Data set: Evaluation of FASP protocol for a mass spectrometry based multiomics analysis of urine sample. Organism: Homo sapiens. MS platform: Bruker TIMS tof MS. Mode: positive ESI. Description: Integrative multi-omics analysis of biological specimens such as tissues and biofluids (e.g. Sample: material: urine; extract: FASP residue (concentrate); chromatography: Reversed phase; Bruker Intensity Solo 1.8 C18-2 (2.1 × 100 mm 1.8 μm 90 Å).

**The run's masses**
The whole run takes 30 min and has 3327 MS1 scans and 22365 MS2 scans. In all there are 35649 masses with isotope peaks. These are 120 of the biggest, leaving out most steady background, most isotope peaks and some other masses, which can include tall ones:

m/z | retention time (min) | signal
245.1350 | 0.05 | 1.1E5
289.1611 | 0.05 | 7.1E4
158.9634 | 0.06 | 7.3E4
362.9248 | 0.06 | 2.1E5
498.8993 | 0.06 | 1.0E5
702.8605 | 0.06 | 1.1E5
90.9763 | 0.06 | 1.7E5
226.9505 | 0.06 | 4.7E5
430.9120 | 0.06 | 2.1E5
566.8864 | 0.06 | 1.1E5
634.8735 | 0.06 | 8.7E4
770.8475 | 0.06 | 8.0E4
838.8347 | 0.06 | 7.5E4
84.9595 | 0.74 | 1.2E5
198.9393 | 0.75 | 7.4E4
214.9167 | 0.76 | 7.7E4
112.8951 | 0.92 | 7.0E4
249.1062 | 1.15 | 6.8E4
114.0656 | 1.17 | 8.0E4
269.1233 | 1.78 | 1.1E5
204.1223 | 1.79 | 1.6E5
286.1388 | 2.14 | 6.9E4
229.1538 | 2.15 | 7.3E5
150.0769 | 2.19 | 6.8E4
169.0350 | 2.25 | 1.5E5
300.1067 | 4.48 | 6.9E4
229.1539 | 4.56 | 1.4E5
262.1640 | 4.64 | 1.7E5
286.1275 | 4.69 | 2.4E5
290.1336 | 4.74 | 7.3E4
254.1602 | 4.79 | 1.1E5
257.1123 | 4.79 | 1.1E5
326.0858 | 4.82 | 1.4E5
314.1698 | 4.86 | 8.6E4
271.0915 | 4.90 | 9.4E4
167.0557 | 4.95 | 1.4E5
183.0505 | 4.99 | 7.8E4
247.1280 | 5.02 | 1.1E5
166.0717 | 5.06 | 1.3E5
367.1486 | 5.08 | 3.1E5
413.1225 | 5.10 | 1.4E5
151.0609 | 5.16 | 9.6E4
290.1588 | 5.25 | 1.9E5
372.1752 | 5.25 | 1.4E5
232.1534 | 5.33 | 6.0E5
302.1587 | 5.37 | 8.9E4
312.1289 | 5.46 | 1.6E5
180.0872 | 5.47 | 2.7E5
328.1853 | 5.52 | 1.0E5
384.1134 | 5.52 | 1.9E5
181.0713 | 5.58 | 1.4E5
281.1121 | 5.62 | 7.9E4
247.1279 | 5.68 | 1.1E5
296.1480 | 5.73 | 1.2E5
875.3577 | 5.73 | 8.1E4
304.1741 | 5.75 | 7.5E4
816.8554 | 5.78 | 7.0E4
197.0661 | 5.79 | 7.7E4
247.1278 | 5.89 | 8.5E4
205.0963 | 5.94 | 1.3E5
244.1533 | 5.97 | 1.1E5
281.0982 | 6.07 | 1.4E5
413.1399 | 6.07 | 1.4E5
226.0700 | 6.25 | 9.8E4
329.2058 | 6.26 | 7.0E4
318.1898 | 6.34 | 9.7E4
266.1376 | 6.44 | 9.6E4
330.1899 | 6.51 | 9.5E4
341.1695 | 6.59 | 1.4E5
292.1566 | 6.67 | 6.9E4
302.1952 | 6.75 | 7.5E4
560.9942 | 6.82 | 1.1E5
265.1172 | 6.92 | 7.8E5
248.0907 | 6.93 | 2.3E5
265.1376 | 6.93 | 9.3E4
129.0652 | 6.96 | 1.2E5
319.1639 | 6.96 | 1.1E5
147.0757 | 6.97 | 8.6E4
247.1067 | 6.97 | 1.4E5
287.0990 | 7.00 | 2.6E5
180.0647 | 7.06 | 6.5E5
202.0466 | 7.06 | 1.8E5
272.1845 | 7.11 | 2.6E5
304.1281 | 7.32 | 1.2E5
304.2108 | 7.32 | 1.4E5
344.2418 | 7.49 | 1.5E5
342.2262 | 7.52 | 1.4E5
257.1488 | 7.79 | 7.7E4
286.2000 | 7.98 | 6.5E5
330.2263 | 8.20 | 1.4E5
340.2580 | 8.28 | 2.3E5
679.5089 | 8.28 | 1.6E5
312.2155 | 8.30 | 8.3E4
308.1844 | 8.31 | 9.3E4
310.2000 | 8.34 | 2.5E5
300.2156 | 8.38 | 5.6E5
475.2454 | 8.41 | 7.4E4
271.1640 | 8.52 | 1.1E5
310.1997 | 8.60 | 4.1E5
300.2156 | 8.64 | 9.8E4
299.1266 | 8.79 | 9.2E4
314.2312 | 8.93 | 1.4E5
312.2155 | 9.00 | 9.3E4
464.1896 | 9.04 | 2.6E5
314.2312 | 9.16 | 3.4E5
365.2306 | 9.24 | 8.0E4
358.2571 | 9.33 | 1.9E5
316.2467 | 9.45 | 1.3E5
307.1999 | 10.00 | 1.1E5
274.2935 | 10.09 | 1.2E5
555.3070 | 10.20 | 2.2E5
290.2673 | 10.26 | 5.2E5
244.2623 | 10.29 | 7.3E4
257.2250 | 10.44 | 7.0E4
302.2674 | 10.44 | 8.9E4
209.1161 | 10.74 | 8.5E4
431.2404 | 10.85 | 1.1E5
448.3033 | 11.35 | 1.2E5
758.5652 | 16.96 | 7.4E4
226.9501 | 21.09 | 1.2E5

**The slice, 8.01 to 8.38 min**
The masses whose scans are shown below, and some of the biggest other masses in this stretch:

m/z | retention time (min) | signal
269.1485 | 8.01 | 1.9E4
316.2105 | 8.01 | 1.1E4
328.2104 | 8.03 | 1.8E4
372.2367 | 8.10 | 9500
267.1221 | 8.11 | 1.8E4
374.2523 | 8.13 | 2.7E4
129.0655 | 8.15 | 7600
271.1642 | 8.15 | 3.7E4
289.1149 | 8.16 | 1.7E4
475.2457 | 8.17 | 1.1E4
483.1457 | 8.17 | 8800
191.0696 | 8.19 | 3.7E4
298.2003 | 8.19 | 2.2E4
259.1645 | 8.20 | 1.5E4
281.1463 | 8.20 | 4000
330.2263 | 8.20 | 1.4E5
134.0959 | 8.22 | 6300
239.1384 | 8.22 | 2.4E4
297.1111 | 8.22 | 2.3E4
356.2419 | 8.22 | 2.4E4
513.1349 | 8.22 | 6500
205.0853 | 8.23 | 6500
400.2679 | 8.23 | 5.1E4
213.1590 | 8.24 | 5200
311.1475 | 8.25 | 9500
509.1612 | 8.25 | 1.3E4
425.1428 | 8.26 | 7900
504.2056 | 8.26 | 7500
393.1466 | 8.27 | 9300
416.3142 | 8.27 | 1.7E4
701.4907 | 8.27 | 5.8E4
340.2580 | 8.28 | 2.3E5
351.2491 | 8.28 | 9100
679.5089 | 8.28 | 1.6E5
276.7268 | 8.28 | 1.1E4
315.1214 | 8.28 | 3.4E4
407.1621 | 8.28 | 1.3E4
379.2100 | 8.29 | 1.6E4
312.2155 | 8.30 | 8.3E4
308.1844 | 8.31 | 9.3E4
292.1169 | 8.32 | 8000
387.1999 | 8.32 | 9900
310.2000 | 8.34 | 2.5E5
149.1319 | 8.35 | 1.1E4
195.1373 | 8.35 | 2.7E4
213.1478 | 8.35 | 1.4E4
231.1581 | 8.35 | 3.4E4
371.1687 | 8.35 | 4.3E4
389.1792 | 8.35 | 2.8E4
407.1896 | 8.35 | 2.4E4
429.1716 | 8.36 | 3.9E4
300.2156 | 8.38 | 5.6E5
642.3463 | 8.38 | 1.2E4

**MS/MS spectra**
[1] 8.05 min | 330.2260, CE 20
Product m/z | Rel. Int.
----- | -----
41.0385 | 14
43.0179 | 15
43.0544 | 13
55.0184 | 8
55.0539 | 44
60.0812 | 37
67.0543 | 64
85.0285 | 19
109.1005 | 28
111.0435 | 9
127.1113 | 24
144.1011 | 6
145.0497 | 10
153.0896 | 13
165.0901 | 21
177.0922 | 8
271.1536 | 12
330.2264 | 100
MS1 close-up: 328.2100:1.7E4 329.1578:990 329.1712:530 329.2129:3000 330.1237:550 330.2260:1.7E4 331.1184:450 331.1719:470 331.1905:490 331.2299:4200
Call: Tentative composition C17H32NO5+. Estimated probability 0.85.
Peak assignments:
  41.0385 C3H5+
  43.0179 C2H3O+
  43.0544 C3H7+
  55.0184 C3H3O+
  55.0539 C4H7+
  60.0812 C3H10N+
  67.0543 C5H7+
  85.0285 C4H5O2+
  109.1005 C8H13+
  111.0435 C6H7O2+
  127.1113 C8H15O+
  144.1011 C7H14NO2+ (C10H18O3 lost)
  145.0497 C6H9O4+ (C11H23NO lost)
  153.0896 C9H13O2+ (C8H19NO3 lost)
  165.0901 C10H13O2+
  271.1536 C14H23O5+ (C3H9N lost)
  330.2264 precursor

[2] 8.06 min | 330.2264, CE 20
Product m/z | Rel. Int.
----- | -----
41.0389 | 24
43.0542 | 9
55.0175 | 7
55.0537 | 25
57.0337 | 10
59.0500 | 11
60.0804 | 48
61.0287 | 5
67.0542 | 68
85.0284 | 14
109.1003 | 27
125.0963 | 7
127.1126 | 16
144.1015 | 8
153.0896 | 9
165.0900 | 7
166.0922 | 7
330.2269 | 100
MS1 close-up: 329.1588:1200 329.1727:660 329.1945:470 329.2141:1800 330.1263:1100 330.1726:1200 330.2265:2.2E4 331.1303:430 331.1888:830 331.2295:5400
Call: Tentative composition C17H32NO5+. Estimated probability 0.85.
Peak assignments:
  41.0389 C3H5+
  43.0542 C3H7+
  55.0175 C3H3O+
  55.0537 C4H7+
  57.0337 C3H5O+
  60.0804 C3H10N+
  61.0287 C2H5O2+
  67.0542 C5H7+
  85.0284 C4H5O2+
  109.1003 C8H13+
  125.0963 C8H13O+
  144.1015 C7H14NO2+ (C10H18O3 lost)
  153.0896 C9H13O2+ (C8H19NO3 lost)
  165.0900 C10H13O2+
  330.2269 precursor

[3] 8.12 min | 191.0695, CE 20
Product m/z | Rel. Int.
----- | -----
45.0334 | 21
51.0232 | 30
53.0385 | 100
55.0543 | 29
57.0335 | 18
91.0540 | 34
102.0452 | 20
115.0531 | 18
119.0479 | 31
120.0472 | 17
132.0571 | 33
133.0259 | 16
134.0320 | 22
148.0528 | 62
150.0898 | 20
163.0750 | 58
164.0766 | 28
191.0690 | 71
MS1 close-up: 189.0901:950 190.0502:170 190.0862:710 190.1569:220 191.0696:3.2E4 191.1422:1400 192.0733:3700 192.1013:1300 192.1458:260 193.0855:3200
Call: Ion formula C11H11O3+; adduct and structure open. May be an in-source fragment. Estimated probability 0.99.
Peak assignments:
  45.0334 C2H5O+ (C9H6O2 lost)
  51.0232 C4H3+ (C7H8O3 lost)
  53.0385 C4H5+ (C7H6O3 lost)
  55.0543 C4H7+ (C7H4O3 lost)
  57.0335 C3H5O+ (C8H6O2 lost)
  91.0540 C7H7+ (C4H4O3 lost)
  102.0452 C8H6+•
  115.0531 C9H7+ (C2H4O3 lost)
  119.0479 C8H7O+ (C3H4O2 lost)
  132.0571 C9H8O+•
  163.0750 C10H11O2+ (CO lost)
  191.0690 precursor

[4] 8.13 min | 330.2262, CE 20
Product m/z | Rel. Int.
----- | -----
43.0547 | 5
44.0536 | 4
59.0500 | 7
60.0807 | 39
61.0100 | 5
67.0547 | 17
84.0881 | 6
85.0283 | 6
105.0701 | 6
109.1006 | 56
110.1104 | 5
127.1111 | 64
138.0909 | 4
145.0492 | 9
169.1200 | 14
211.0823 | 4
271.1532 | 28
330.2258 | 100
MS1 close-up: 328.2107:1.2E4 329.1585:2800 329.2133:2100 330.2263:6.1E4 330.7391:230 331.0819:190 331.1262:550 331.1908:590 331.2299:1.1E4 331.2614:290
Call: C17H32NO5+; most likely C17H31NO5 as [M+H]+. No structure assigned. Estimated probability 0.85.
Peak assignments:
  43.0547 C3H7+
  60.0807 C3H10N+
  67.0547 C5H7+
  85.0283 C4H5O2+
  105.0701 C8H9+
  109.1006 C8H13+
  127.1111 C8H15O+
  138.0909 C8H12NO+ (C9H20O4 lost)
  145.0492 C6H9O4+ (C11H23NO lost)
  271.1532 C14H23O5+ (C3H9N lost)
  330.2258 precursor

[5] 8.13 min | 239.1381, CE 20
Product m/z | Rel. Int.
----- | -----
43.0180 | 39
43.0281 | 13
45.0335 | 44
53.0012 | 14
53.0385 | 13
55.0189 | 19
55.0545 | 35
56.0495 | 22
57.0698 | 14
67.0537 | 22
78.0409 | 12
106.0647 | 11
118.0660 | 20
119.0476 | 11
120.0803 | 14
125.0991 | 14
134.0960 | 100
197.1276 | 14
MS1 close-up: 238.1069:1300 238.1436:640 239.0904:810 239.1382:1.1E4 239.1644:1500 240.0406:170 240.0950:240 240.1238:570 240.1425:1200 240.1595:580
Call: Tentative composition C12H19N2O3+. Estimated probability 0.61.
Peak assignments:
  43.0180 C2H3O+ (C10H16N2O2 lost)
  45.0335 C2H5O+ (C10H14N2O2 lost)
  53.0012 C3HO+ (C9H18N2O2 lost)
  53.0385 C4H5+ (C8H14N2O3 lost)
  55.0545 C4H7+ (C8H12N2O3 lost)
  56.0495 C3H6N+ (C9H13NO3 lost)
  57.0698 C4H9+ (C8H10N2O3 lost)
  67.0537 C5H7+ (C7H12N2O3 lost)
  106.0647 C7H8N+ (C5H11NO3 lost)
  120.0803 C8H10N+ (C4H9NO3 lost)
  134.0960 C9H12N+ (C3H7NO3 lost)
  197.1276 C10H17N2O2+ (C2H2O lost)

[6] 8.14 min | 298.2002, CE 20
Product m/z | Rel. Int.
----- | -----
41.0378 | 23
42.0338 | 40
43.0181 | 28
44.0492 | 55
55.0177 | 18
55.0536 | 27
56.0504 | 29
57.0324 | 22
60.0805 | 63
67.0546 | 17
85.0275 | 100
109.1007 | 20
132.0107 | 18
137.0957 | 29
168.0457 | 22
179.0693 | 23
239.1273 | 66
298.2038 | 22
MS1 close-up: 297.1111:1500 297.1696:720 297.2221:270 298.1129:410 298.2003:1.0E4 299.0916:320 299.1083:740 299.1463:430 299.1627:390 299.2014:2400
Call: [M+H]+ of CAR 9:2, C16H27NO4 (rule-based lipid annotation).
Peak assignments:
  41.0378 C3H5+
  42.0338 C2H4N+
  43.0181 C2H3O+
  44.0492 C2H6N+
  55.0177 C3H3O+
  55.0536 C4H7+
  57.0324 C3H5O+
  60.0805 C3H10N+
  67.0546 C5H7+
  85.0275 C4H5O2+
  109.1007 C8H13+ (C8H15NO4 lost)
  137.0957 C9H13O+ (C7H15NO3 lost)
  239.1273 C13H19O4+ (C3H9N lost)

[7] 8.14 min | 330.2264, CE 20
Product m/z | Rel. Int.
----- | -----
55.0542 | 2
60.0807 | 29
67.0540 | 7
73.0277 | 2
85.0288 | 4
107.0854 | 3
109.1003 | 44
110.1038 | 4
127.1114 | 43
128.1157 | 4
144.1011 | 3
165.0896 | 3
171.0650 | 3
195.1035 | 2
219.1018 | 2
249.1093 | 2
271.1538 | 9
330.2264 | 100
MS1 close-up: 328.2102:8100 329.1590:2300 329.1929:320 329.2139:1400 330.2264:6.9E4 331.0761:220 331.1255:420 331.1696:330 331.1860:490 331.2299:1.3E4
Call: C17H32NO5+; most likely C17H31NO5 as [M+H]+. No structure assigned. Estimated probability 0.87.
Peak assignments:
  55.0542 C4H7+
  60.0807 C3H10N+
  67.0540 C5H7+
  73.0277 C3H5O2+
  85.0288 C4H5O2+
  107.0854 C8H11+
  109.1003 C8H13+
  127.1114 C8H15O+
  144.1011 C7H14NO2+ (C10H18O3 lost)
  165.0896 C10H13O2+
  171.0650 C8H11O4+ (C9H21NO lost)
  271.1538 C14H23O5+ (C3H9N lost)
  330.2264 precursor

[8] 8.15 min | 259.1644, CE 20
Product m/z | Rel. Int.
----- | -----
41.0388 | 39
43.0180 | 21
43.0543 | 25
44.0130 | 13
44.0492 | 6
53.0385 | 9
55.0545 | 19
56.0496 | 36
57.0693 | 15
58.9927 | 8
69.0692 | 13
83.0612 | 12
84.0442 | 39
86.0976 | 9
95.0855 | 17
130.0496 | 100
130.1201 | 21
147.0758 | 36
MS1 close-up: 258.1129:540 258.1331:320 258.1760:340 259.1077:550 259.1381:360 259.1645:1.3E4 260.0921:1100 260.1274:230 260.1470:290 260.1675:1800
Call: C12H23N2O4+; most likely C12H22N2O4 as [M+H]+. No structure assigned. Estimated probability 0.96. Likely class: Carboxylic acids and derivatives.
Candidates for C12H22N2O4 [M+H]+, with the chance of each:
  Gln-C7:0, CCCCCCC(=O)NC(CCC(N)=O)C(=O)O: 7%
  4-methylhexanoylglutamine, CCC(C)CCC(=O)NC(CCC(N)=O)C(=O)O: 3%
  none of these: 90%
Peak assignments:
  41.0388 C3H5+
  43.0180 C2H3O+
  43.0543 C3H7+
  44.0130 CH2NO+
  44.0492 C2H6N+
  53.0385 C4H5+
  55.0545 C4H7+
  56.0496 C3H6N+
  57.0693 C4H9+
  69.0692 C5H9+ (C7H14N2O4 lost)
  84.0442 C4H6NO+ (C8H17NO3 lost)
  95.0855 C7H11+ (C5H12N2O4 lost)
  130.0496 C5H8NO3+ (C7H15NO lost)
  147.0758 C5H11N2O3+ (C7H12O lost)

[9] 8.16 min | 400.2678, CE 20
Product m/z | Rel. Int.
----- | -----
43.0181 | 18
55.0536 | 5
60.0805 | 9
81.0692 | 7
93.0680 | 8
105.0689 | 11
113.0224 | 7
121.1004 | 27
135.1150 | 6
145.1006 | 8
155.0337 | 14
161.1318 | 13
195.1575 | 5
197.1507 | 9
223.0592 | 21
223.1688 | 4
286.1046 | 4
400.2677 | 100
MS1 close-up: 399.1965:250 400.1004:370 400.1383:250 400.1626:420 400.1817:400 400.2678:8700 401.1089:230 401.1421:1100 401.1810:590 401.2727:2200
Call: Tentative composition C21H38NO6+. A better scan would help confirm this. Estimated probability 0.71.
Peak assignments:
  43.0181 C2H3O+
  55.0536 C4H7+
  60.0805 C3H10N+
  81.0692 C6H9+
  105.0689 C8H9+
  113.0224 C5H5O3+
  121.1004 C9H13+
  145.1006 C11H13+
  155.0337 C7H7O4+
  161.1318 C12H17+
  223.1688 C14H23O2+ (C7H15NO4 lost)
  400.2677 precursor

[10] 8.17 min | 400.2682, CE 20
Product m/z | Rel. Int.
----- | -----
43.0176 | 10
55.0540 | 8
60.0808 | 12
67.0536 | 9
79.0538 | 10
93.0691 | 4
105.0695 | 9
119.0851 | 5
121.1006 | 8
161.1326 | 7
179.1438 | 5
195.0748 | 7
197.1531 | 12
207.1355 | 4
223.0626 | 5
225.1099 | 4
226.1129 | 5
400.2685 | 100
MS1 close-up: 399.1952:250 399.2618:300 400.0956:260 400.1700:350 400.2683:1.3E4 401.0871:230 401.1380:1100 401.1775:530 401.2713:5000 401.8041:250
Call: Tentative composition C21H38NO6+. A better scan would help confirm this. Estimated probability 0.71.
Peak assignments:
  43.0176 C2H3O+
  55.0540 C4H7+
  60.0808 C3H10N+
  67.0536 C5H7+
  79.0538 C6H7+
  93.0691 C7H9+
  105.0695 C8H9+
  119.0851 C9H11+
  121.1006 C9H13+
  161.1326 C12H17+
  197.1531 C12H21O2+
  400.2685 precursor

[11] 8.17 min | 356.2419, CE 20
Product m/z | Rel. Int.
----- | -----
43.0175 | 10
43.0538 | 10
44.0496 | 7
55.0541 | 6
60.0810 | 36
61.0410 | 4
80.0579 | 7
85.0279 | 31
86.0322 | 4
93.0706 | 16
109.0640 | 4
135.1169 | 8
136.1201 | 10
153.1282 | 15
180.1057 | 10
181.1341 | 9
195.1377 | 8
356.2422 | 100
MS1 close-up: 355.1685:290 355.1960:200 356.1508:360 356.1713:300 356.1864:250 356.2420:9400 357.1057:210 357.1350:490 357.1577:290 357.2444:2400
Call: Lipid: CAR 12:2;O (C19H33NO5, [M+H]+).
Peak assignments:
  43.0175 C2H3O+
  43.0538 C3H7+
  44.0496 C2H6N+
  55.0541 C4H7+
  60.0810 C3H10N+
  85.0279 C4H5O2+
  109.0640 C7H9O+
  135.1169 C10H15+
  195.1377 C12H19O2+ (C7H15NO3 lost)
  356.2422 precursor

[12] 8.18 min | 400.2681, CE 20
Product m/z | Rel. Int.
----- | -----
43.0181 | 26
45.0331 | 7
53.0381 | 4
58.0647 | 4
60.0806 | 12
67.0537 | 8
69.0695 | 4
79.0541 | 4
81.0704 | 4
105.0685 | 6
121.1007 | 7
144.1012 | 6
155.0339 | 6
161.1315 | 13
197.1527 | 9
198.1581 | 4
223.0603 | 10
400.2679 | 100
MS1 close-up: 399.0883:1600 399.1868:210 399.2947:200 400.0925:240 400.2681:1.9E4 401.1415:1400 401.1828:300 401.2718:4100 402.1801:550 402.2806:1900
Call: Tentative composition C21H38NO6+. A better scan would help confirm this. Estimated probability 0.71.
Peak assignments:
  43.0181 C2H3O+
  45.0331 C2H5O+
  53.0381 C4H5+
  58.0647 C3H8N+
  60.0806 C3H10N+
  67.0537 C5H7+
  69.0695 C5H9+
  79.0541 C6H7+
  81.0704 C6H9+
  121.1007 C9H13+
  144.1012 C7H14NO2+
  155.0339 C7H7O4+
  161.1315 C12H17+
  197.1527 C12H21O2+
  400.2679 precursor

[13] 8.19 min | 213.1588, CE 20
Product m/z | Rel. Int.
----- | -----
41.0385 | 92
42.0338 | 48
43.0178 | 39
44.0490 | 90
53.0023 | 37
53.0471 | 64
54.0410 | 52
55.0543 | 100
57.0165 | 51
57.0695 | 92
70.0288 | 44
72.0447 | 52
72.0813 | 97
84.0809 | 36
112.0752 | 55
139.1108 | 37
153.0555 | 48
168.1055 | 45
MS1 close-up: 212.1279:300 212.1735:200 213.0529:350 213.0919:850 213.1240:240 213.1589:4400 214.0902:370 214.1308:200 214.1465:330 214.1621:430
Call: Ion formula C11H21N2O2+; adduct and structure open. Estimated probability 0.92.
Candidates for C11H20N2O2 [M+H]+, with the chance of each:
  3,6-diethoxy-2-propan-2-yl-2,5-dihydropyrazine, CCOC1=NC(C(C)C)C(OCC)=NC1: 15%
  none of these: 85%
Peak assignments:
  41.0385 C3H5+ (C8H16N2O2 lost)
  42.0338 C2H4N+ (C9H17NO2 lost)
  43.0178 C2H3O+ (C9H18N2O lost)
  44.0490 C2H6N+ (C9H15NO2 lost)
  53.0023 C3HO+ (C8H20N2O lost)
  55.0543 C4H7+ (C7H14N2O2 lost)
  57.0695 C4H9+ (C7H12N2O2 lost)
  70.0288 C3H4NO+ (C8H17NO lost)
  72.0447 C3H6NO+ (C8H15NO lost)
  72.0813 C4H10N+ (C7H11NO2 lost)
  84.0809 C5H10N+ (C6H11NO2 lost)
  112.0752 C6H10NO+ (C5H11NO lost)
  139.1108 C9H15O+ (C2H6N2O lost)

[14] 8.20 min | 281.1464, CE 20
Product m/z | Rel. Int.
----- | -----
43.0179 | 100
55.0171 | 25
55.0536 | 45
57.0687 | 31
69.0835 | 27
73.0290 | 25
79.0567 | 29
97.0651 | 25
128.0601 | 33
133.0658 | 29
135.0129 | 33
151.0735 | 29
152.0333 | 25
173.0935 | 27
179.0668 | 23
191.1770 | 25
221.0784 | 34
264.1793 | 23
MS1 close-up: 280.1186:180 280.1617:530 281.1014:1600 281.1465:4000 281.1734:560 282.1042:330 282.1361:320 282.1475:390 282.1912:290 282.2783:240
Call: C12H22N2NaO4+; most likely C12H22N2O4 as [M+Na]+. No structure assigned. Estimated probability 0.92. Likely class: Carboxylic acids and derivatives. Another ion of the same compound would help confirm this.
Peak assignments:
  43.0179 C2H3O+
  55.0171 C3H3O+
  55.0536 C4H7+
  57.0687 C4H9+
  73.0290 C3H5O2+
  97.0651 C6H9O+ (C6H13N2NaO3 lost)
  152.0333 C7H6NO3+
  173.0935 C10H14NaO+ (C2H8N2O3 lost)
  179.0668 C8H12NaO3+ (C4H10N2O lost)
  221.0784 C10H14NaO4+ (C2H8N2 lost)

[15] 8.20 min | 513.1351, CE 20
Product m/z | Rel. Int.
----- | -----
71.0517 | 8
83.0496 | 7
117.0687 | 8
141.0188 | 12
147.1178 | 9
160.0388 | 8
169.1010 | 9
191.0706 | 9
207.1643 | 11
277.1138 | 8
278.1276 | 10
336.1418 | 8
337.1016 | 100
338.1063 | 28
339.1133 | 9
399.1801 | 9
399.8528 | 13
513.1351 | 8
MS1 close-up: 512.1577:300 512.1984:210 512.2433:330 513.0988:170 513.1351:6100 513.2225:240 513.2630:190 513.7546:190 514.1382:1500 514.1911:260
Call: Tentative composition C24H26NaO11+. Another ion of the same compound would help confirm this.

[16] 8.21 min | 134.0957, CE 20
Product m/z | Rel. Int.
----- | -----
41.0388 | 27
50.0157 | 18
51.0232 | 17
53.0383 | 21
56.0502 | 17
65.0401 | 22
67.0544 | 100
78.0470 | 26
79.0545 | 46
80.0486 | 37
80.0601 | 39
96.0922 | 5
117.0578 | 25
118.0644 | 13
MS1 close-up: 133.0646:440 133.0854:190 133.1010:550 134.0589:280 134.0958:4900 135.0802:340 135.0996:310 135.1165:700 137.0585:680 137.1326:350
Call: Comes out with scan 5, whose fragments include this mass, so it may be a piece formed before the scan. Going by this scan only: Tentative composition C9H12N+. Estimated probability 0.76.
Candidates for C9H11N [M+H]+, with the chance of each:
  2-prop-2-enylhexa-2,5-dienenitrile, C=CCC=C(C#N)CC=C: 4%
  4-methylcycloocta-1,3,5,7-tetraen-1-amine, CC1=CC=C(N)C=CC=C1: 4%
  3,3-dicyclopropylprop-2-enenitrile, N#CC=C(C1CC1)C1CC1: 3%
  none of these: 89%
Peak assignments:
  41.0388 C3H5+ (C6H7N lost)
  50.0157 C4H2+•
  51.0232 C4H3+ (C5H9N lost)
  53.0383 C4H5+ (C5H7N lost)
  56.0502 C3H6N+ (C6H6 lost)
  67.0544 C5H7+ (C4H5N lost)
  78.0470 C6H6+•
  79.0545 C6H7+ (C3H5N lost)
  80.0486 C5H6N+ (C4H6 lost)
  118.0644 C8H8N+ (CH4 lost)

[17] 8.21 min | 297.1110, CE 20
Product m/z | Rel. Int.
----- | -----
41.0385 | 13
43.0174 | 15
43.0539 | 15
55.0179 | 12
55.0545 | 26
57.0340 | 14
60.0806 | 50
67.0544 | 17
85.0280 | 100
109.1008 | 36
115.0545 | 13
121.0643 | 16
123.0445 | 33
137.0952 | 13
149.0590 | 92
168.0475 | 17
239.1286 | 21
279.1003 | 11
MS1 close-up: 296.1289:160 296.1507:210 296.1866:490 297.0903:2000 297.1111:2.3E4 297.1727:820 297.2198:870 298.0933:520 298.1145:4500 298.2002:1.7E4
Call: Tentative composition C18H17O4+. Estimated probability 0.82.
Peak assignments:
  41.0385 C3H5+
  43.0174 C2H3O+
  43.0539 C3H7+
  55.0179 C3H3O+
  55.0545 C4H7+
  57.0340 C3H5O+
  67.0544 C5H7+
  85.0280 C4H5O2+
  115.0545 C9H7+ (C9H10O4 lost)
  121.0643 C8H9O+ (C10H8O3 lost)
  123.0445 C7H7O2+ (C11H10O2 lost)
  149.0590 C9H9O2+ (C9H8O2 lost)
  279.1003 C18H15O3+ (H2O lost)

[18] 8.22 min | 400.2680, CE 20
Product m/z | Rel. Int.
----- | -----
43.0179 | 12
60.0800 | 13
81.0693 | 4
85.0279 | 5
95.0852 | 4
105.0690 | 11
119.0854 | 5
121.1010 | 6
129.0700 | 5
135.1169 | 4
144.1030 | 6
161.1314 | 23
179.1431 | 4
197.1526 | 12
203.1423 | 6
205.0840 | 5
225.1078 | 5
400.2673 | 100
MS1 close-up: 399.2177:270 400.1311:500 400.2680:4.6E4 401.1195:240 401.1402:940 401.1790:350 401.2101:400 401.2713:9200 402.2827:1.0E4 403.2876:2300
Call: Tentative composition C21H38NO6+. Estimated probability 0.57.
Peak assignments:
  43.0179 C2H3O+
  60.0800 C3H10N+
  81.0693 C6H9+
  85.0279 C4H5O2+
  95.0852 C7H11+
  105.0690 C8H9+
  119.0854 C9H11+
  121.1010 C9H13+
  129.0700 C10H9+
  135.1169 C10H15+
  161.1314 C12H17+
  179.1431 C12H19O+
  197.1526 C12H21O2+
  203.1423 C14H19O+
  400.2673 precursor

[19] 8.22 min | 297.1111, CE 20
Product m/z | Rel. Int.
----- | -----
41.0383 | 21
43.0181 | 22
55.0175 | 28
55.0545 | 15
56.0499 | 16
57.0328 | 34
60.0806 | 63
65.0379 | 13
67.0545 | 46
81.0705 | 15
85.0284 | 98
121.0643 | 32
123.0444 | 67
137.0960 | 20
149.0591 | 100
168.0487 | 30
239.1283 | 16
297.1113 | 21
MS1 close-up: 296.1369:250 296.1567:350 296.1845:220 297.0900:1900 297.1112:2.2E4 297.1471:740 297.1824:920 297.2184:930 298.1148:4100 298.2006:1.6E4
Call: Tentative composition C18H17O4+. Estimated probability 0.82.
Peak assignments:
  41.0383 C3H5+
  43.0181 C2H3O+
  55.0175 C3H3O+
  55.0545 C4H7+
  57.0328 C3H5O+
  65.0379 C5H5+
  67.0545 C5H7+
  81.0705 C6H9+
  85.0284 C4H5O2+
  121.0643 C8H9O+ (C10H8O3 lost)
  123.0444 C7H7O2+ (C11H10O2 lost)
  149.0591 C9H9O2+ (C9H8O2 lost)
  297.1113 precursor

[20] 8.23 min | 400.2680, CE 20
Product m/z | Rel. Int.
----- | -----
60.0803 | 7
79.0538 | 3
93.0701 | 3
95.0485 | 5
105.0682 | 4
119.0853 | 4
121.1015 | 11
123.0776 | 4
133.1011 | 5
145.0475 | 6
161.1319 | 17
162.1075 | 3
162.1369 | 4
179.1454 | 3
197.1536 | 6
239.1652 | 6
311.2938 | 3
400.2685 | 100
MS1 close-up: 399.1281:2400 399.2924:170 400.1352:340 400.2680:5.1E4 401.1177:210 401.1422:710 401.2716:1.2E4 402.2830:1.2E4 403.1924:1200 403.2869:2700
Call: Tentative composition C21H38NO6+. Estimated probability 0.60.
Peak assignments:
  60.0803 C3H10N+
  79.0538 C6H7+
  93.0701 C7H9+
  95.0485 C6H7O+
  119.0853 C9H11+
  121.1015 C9H13+
  133.1011 C10H13+
  161.1319 C12H17+
  197.1536 C12H21O2+
  400.2685 precursor

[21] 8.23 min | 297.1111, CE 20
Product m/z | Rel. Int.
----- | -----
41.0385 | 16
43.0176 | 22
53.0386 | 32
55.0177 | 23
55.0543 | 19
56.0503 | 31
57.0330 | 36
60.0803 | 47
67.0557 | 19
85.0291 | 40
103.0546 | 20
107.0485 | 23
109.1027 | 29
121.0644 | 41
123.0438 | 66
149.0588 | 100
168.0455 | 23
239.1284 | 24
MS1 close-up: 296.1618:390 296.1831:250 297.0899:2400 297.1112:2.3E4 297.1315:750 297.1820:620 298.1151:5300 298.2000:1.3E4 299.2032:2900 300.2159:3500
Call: Tentative composition C18H17O4+. Estimated probability 0.59.
Peak assignments:
  41.0385 C3H5+
  43.0176 C2H3O+
  53.0386 C4H5+
  55.0177 C3H3O+
  55.0543 C4H7+
  57.0330 C3H5O+
  103.0546 C8H7+ (C10H10O4 lost)
  107.0485 C7H7O+ (C11H10O3 lost)
  121.0644 C8H9O+ (C10H8O3 lost)
  123.0438 C7H7O2+ (C11H10O2 lost)
  149.0588 C9H9O2+ (C9H8O2 lost)

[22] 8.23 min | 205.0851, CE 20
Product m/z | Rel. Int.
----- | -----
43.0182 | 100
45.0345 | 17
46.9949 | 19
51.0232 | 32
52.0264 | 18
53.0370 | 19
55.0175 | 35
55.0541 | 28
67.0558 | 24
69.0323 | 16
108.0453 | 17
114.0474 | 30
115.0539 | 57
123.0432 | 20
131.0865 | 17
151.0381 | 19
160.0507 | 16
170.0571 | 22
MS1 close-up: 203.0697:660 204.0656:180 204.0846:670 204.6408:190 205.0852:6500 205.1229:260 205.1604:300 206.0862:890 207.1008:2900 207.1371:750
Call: Ion formula C12H13O3+; adduct and structure open. Estimated probability 0.96.
Peak assignments:
  43.0182 C2H3O+ (C10H10O2 lost)
  51.0232 C4H3+ (C8H10O3 lost)
  55.0175 C3H3O+ (C9H10O2 lost)
  55.0541 C4H7+ (C8H6O3 lost)
  69.0323 C4H5O+ (C8H8O2 lost)
  115.0539 C9H7+ (C3H6O3 lost)
  123.0432 C7H7O2+ (C5H6O lost)
  151.0381 C8H7O3+ (C4H6 lost)
  160.0507 C10H8O2+•

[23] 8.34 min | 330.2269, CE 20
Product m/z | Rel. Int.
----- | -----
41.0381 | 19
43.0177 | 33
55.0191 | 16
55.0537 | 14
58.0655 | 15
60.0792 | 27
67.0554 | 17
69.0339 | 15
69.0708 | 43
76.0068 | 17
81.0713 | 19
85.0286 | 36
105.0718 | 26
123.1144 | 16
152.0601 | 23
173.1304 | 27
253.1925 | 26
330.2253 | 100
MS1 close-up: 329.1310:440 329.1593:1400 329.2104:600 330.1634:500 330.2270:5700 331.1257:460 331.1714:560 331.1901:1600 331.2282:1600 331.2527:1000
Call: Level 3: CAR 10:1;O | C17H31NO5 | [M+H]+.
Peak assignments:
  41.0381 C3H5+
  43.0177 C2H3O+
  55.0537 C4H7+
  58.0655 C3H8N+
  69.0339 C4H5O+
  85.0286 C4H5O2+
  330.2253 precursor

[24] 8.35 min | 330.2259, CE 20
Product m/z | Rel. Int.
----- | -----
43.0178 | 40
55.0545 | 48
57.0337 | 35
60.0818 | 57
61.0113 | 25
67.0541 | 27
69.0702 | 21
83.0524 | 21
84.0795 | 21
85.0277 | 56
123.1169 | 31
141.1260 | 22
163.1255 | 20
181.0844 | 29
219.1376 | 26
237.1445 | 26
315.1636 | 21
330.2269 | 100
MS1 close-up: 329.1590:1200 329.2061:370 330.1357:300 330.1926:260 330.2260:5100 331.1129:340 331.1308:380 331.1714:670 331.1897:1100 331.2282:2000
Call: [M+H]+ of CAR 10:1;O, C17H31NO5 (rule-based lipid annotation).
Peak assignments:
  43.0178 C2H3O+
  55.0545 C4H7+
  57.0337 C3H5O+
  67.0541 C5H7+
  69.0702 C5H9+
  84.0795 C5H10N+
  85.0277 C4H5O2+
  123.1169 C9H15+
  141.1260 C9H17O+ (C8H15NO4 lost)
  181.0844 C10H13O3+
  219.1376 C14H19O2+
  330.2269 precursor

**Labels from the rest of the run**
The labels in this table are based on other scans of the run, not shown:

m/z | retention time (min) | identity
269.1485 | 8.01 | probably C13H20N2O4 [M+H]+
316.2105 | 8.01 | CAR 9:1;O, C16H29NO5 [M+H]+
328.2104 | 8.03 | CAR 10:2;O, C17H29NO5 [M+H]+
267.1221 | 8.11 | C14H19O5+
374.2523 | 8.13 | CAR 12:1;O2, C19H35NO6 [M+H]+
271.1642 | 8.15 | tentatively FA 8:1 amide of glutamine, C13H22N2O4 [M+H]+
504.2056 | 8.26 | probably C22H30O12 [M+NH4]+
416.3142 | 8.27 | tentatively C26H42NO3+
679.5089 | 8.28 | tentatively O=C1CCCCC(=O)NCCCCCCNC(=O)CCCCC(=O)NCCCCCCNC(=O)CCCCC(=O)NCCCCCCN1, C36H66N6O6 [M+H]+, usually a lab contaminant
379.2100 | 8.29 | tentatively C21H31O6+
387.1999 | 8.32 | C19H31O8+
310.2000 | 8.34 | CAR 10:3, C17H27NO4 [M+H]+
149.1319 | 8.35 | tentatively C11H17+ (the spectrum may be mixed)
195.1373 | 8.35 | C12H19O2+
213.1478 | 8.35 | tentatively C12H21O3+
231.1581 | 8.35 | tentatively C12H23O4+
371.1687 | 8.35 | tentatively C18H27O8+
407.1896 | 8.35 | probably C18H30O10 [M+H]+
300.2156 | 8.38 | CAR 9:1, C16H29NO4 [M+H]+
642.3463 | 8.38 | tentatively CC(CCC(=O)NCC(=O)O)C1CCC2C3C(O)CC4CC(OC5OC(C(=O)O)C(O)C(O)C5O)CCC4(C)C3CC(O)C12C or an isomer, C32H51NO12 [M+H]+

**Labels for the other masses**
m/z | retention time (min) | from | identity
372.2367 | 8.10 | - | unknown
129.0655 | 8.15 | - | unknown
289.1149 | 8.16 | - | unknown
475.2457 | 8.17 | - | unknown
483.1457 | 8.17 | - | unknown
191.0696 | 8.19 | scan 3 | C11H11O3+
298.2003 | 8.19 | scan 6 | CAR 9:2, C16H27NO4 [M+H]+
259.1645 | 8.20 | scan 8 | probably C12H22N2O4 [M+H]+
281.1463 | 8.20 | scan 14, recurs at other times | probably C12H22N2O4 [M+Na]+ (perhaps background, or a peak's tail)
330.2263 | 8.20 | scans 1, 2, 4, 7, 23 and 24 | CAR 10:1;O, C17H31NO5 [M+H]+
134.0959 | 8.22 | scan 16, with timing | C9H12N+, probably an in-source fragment of the molecule that gives 239.1384 (tentatively C12H19N2O3+)
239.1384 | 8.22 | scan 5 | tentatively C12H19N2O3+
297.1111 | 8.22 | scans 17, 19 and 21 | tentatively C18H17O4+
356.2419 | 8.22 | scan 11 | CAR 12:2;O, C19H33NO5 [M+H]+
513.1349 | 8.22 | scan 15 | tentatively C24H26NaO11+
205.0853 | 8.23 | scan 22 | C12H13O3+
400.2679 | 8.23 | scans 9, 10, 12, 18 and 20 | tentatively C21H38NO6+
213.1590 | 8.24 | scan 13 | C11H21N2O2+
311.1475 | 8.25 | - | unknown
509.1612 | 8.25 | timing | probably [M+Na]+ of the molecule that gives 504.2056 (C22H30O12)
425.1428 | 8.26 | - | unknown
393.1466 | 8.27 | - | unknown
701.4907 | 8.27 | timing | probably [M+Na]+ of the molecule that gives 679.5089 (C36H66N6O6), usually a lab contaminant
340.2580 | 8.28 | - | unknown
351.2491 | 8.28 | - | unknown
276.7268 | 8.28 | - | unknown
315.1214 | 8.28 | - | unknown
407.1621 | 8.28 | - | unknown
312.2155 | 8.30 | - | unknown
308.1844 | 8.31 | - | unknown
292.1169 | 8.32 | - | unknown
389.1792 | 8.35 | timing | probably [M+H-H2O]+ of the molecule that gives 407.1896 (C18H30O10)
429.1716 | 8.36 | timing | probably [M+Na]+ of the molecule that gives 407.1896 (C18H30O10)

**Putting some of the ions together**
- At 8.26 min, 2 masses probably come from one molecule, C22H30O12: 504.2056 [M+NH4]+ and 509.1612 [M+Na]+.
- At 8.28 min, 2 masses probably come from one molecule, tentatively O=C1CCCCC(=O)NCCCCCCNC(=O)CCCCC(=O)NCCCCCCNC(=O)CCCCC(=O)NCCCCCCN1 (C36H66N6O6), usually a lab contaminant: 679.5089 [M+H]+ and 701.4907 [M+Na]+.
- At 8.35 min, 3 masses probably come from one molecule, C18H30O10: 407.1896 [M+H]+, 429.1716 [M+Na]+ and 389.1792 [M+H-H2O]+.